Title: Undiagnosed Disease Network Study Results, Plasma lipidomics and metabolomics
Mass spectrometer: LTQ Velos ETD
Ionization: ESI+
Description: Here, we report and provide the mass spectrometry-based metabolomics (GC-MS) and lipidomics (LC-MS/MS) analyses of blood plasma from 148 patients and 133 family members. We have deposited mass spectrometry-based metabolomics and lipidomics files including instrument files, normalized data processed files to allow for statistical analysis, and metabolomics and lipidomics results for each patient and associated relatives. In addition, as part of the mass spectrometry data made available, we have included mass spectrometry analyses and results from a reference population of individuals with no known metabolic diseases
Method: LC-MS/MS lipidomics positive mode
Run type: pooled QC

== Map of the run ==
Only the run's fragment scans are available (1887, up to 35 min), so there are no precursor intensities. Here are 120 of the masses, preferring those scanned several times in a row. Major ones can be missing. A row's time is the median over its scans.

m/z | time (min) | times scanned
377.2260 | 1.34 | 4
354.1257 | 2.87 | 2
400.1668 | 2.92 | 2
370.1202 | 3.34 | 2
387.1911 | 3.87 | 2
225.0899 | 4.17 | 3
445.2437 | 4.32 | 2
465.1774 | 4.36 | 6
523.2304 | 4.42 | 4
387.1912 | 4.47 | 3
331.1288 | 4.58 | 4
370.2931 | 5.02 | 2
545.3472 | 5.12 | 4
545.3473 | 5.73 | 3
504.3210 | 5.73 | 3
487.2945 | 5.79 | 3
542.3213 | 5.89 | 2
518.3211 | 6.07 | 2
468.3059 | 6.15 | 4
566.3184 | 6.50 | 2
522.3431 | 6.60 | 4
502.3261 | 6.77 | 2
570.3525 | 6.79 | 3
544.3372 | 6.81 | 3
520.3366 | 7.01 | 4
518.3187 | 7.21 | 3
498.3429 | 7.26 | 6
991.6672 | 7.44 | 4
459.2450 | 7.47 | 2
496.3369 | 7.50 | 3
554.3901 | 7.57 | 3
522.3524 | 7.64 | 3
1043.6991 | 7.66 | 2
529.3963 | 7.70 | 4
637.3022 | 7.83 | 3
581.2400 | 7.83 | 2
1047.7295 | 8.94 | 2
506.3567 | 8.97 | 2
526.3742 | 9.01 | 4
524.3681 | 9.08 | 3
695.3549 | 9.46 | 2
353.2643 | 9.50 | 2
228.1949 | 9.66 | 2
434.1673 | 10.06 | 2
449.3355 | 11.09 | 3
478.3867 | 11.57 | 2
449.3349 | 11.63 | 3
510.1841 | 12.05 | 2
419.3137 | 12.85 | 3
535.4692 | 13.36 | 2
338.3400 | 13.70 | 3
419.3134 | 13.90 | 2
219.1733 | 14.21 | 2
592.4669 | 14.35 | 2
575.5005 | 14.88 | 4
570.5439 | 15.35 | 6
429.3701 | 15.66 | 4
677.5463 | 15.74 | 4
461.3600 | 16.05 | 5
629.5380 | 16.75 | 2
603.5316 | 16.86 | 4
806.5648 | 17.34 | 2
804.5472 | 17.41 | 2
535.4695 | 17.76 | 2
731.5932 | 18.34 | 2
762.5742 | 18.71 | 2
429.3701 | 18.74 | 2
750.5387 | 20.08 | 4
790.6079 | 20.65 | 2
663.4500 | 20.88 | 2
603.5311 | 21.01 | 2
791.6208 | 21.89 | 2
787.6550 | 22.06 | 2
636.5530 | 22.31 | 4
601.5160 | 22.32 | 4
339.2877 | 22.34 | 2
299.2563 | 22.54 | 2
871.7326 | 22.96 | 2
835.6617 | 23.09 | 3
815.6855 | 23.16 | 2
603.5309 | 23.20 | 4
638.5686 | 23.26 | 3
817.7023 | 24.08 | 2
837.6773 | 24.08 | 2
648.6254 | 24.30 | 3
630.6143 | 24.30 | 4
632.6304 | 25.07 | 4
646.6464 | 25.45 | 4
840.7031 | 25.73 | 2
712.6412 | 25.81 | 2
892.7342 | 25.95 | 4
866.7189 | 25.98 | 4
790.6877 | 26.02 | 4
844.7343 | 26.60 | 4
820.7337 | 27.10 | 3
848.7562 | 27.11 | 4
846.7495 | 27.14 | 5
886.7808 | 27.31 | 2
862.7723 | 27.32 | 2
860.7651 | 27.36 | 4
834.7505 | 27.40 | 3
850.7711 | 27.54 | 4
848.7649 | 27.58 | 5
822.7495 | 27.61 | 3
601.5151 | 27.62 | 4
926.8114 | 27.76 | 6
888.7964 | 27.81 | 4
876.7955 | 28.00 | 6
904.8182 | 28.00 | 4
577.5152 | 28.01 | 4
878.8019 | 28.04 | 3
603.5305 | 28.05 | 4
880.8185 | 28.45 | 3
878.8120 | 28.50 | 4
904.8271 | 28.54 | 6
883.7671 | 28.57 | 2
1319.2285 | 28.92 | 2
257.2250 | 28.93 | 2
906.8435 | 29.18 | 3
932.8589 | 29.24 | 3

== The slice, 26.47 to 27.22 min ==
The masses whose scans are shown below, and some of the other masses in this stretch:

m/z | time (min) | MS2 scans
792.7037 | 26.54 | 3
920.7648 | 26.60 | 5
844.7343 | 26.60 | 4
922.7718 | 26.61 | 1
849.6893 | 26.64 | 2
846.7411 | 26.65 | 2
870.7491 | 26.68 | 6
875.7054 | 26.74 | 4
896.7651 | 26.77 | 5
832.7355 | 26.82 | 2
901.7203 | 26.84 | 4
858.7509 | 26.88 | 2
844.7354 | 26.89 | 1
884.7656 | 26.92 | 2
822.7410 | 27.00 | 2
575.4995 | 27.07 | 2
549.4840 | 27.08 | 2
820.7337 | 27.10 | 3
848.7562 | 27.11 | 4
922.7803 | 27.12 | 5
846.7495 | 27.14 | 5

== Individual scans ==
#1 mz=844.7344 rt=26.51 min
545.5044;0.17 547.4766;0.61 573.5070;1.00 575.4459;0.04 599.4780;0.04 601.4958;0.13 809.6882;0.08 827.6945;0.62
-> Tentative composition C53H98NO6+.

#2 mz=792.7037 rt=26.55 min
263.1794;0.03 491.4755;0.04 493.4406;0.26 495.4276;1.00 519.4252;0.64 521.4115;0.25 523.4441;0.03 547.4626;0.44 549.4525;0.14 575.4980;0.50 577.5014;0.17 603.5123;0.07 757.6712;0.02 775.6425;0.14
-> Composition C49H94NO6+; not identified further. A better scan would help confirm this.

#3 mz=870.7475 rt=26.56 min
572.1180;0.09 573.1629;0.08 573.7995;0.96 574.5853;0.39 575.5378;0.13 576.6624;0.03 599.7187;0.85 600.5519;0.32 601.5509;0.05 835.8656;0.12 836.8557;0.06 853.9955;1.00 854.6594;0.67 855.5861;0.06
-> Composition C55H100NO6+; not identified further. A better scan would help confirm this. Much of the strong signal is not assigned to this ion.

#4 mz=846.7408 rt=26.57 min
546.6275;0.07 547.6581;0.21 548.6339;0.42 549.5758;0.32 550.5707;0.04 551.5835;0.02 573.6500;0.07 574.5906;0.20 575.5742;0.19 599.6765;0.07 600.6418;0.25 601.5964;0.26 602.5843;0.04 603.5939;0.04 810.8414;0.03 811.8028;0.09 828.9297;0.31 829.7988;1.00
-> Tentative composition C53H98NO6+. What was isolated is the M+2 isotope of that ion.

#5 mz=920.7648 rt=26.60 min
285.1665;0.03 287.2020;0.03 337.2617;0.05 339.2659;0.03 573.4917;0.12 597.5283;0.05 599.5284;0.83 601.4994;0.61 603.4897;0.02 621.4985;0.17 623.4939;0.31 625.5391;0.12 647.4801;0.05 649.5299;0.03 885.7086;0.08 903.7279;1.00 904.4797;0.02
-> Tentative composition C59H102NO6+. A better scan would help confirm this.

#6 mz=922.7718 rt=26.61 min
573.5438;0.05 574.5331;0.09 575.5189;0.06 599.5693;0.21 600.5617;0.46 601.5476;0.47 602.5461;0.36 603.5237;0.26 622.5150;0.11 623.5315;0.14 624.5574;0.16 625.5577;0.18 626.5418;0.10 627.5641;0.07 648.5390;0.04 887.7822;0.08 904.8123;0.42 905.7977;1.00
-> Tentative composition C59H102NO6+. What was isolated is the M+2 isotope of that ion.

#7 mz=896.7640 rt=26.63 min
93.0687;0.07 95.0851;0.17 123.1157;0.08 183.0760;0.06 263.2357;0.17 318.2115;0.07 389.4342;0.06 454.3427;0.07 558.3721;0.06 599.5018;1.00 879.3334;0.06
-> Level 3: TG 54:6 | C57H98O6 | [M+NH4]+.
Peak formulas, by exact mass:
  93.0687 = C7H9+
  95.0851 = C7H11+
  123.1157 = C9H15+
  263.2357 = C18H31O+
  599.5018 = C39H67O4+

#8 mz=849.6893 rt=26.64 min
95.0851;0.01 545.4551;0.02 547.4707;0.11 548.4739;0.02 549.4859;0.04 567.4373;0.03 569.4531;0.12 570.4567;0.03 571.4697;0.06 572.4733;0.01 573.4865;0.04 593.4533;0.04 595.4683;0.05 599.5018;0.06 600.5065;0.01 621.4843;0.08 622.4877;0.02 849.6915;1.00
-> Tentative composition C53H94NaO6+.
Peak formulas, by exact mass:
  95.0851 = C7H11+
  545.4551 = C35H61O4+
  547.4707 = C35H63O4+
  549.4859 = C35H65O4+
  571.4697 = C37H63O4+
  573.4865 = C37H65O4+
  593.4533 = C37H62NaO4+
  599.5018 = C39H67O4+
  621.4843 = C39H66NaO4+
  849.6915 = C53H94NaO6+ precursor

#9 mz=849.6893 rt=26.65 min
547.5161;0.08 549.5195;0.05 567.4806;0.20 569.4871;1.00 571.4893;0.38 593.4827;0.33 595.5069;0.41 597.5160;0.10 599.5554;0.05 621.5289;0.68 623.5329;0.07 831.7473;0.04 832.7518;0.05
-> Composition C53H94NaO6+; not identified further. A better scan would help confirm this.

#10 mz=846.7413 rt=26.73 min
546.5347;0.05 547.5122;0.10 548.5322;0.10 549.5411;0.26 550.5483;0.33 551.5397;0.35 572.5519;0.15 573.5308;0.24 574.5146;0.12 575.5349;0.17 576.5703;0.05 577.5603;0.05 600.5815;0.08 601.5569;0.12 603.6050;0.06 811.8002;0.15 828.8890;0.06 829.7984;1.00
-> Composition C53H98NO6+; not identified further. What was isolated is the M+2 isotope of that ion.

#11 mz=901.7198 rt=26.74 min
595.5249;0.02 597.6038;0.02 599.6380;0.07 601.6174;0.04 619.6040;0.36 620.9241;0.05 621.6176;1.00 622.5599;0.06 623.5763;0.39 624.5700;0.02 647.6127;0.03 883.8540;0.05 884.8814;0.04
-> Elutes with scan 7, and together they fit one molecule, C57H98O6, as [M+NH4]+ there and [M+Na]+ here. So this ion is probably C57H98NaO6+.
Peak formulas, by exact mass:
  621.6176 = C41H81O3+

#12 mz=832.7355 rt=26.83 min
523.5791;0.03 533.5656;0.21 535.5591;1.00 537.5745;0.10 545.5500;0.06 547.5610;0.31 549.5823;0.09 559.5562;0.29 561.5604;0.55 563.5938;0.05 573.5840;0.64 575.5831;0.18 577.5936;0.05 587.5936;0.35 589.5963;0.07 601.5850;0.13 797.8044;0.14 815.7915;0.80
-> Tentative composition C52H98NO6+. A better scan would help confirm this.

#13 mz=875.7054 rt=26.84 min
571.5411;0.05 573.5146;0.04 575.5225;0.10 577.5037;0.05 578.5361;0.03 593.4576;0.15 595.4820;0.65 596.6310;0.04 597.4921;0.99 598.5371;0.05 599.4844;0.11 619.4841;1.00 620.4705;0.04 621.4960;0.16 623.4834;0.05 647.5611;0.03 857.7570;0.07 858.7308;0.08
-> Composition C55H96NaO6+; not identified further. A better scan would help confirm this.

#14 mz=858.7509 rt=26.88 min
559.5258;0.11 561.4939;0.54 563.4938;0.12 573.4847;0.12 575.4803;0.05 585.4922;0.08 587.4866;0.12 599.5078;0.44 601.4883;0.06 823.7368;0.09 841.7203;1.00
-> Tentative composition C54H100NO6+. A better scan would help confirm this.

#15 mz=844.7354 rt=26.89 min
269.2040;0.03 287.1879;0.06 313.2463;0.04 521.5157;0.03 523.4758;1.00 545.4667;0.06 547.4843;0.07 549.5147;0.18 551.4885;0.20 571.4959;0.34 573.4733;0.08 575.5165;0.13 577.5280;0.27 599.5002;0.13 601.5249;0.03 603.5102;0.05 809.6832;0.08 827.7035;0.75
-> Composition C53H98NO6+; not identified further. A better scan would help confirm this.

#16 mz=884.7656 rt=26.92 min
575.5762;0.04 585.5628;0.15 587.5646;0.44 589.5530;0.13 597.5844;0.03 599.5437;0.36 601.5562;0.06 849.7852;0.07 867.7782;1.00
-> Tentative composition C56H102NO6+.

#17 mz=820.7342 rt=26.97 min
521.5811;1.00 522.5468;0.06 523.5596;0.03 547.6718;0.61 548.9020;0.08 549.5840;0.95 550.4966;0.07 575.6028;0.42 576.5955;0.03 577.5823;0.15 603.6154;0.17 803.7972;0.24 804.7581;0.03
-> Composition C51H98NO6+; not identified further. A better scan would help confirm this.

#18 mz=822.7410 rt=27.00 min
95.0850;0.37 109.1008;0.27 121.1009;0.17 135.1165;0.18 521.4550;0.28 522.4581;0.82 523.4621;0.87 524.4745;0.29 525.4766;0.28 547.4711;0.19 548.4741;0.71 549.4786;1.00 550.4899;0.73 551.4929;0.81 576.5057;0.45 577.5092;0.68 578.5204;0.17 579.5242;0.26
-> Tentative composition C51H98NO6+. What was isolated is the M+2 isotope of that ion.

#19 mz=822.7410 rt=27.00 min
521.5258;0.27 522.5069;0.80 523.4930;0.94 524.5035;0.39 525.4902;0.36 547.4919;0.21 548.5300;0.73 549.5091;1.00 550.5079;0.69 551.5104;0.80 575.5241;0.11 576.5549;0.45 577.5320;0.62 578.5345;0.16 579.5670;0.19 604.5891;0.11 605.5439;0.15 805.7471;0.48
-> Composition C51H98NO6+; not identified further. What was isolated is the M+2 isotope of that ion.

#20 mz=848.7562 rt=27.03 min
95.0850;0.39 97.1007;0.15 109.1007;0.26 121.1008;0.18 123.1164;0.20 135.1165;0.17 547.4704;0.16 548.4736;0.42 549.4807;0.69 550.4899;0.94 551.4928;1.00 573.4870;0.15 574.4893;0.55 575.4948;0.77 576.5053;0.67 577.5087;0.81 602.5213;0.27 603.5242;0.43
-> Composition C53H100NO6+; not identified further. What was isolated is the M+2 isotope of that ion.

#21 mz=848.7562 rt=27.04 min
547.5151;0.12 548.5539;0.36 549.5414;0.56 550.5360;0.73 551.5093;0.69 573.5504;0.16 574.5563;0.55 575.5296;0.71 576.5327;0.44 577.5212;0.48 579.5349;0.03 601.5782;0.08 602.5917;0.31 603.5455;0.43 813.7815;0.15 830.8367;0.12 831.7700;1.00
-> Tentative composition C53H100NO6+. What was isolated is the M+2 isotope of that ion.

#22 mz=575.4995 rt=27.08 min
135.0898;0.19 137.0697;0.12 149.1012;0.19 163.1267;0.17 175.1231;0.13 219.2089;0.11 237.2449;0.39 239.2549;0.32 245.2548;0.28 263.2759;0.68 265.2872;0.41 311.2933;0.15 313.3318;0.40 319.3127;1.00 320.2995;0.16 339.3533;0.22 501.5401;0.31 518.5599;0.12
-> Composition C37H67O4+; not identified further. A better scan would help confirm this.

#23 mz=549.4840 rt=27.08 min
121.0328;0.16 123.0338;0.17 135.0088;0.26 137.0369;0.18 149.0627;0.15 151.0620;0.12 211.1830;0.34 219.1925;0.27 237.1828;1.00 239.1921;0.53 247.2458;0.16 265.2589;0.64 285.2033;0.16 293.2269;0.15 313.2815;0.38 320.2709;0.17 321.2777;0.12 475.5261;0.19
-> Tentative composition C35H65O4+.

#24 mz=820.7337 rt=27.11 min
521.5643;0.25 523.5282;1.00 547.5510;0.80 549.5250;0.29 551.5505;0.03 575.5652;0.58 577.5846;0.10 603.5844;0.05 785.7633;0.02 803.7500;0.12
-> Tentative composition C51H98NO6+. A better scan would help confirm this.

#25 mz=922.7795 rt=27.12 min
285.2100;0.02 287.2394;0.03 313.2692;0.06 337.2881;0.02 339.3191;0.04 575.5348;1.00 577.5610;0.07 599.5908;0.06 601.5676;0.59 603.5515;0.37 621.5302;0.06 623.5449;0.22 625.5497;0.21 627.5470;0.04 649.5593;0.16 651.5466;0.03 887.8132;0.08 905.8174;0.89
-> Tentative composition C59H104NO6+.

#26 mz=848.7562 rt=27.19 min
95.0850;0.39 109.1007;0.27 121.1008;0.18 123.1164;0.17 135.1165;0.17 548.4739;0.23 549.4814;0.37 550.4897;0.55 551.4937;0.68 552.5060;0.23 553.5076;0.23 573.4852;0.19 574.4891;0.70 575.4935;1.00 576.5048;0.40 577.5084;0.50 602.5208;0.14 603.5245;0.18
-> Composition C53H100NO6+; not identified further. What was isolated is the M+2 isotope of that ion.

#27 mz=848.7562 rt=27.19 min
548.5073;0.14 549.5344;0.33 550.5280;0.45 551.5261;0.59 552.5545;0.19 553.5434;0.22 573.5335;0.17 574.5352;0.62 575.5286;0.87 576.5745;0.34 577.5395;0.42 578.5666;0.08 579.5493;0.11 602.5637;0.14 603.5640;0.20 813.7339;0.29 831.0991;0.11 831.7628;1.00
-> Tentative composition C53H100NO6+. What was isolated is the M+2 isotope of that ion.

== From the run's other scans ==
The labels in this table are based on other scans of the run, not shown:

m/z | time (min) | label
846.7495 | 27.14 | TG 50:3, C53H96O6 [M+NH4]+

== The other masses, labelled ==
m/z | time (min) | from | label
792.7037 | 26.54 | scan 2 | probably C49H94NO6+
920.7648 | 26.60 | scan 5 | tentatively C59H102NO6+
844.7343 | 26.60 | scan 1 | tentatively C53H98NO6+
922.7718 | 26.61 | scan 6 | perhaps an isotope peak of C59H102NO6+
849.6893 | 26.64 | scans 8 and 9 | tentatively C53H94NaO6+
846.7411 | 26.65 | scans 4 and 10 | perhaps an isotope peak of C53H98NO6+
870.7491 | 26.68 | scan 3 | probably C55H100NO6+ (the spectrum may be mixed)
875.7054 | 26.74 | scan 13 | probably C55H96NaO6+
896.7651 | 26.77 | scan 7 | TG 54:6, C57H98O6 [M+NH4]+
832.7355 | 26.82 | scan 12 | tentatively C52H98NO6+
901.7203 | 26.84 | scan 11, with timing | probably [M+Na]+ of the molecule that gives 896.7651 (TG 54:6)
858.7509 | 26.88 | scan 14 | tentatively C54H100NO6+
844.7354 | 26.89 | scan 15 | probably C53H98NO6+
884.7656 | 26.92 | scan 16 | tentatively C56H102NO6+
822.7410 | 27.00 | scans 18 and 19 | perhaps an isotope peak of C51H98NO6+
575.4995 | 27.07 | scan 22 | probably C37H67O4+
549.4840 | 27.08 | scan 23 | tentatively C35H65O4+
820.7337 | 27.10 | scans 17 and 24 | probably C51H98NO6+
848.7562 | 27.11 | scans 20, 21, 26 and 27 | perhaps an isotope peak of C53H100NO6+
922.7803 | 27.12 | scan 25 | tentatively C59H104NO6+

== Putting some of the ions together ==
- At 26.77 min, 2 masses probably come from one molecule, TG 54:6 (C57H98O6): 896.7651 [M+NH4]+ and 901.7203 [M+Na]+.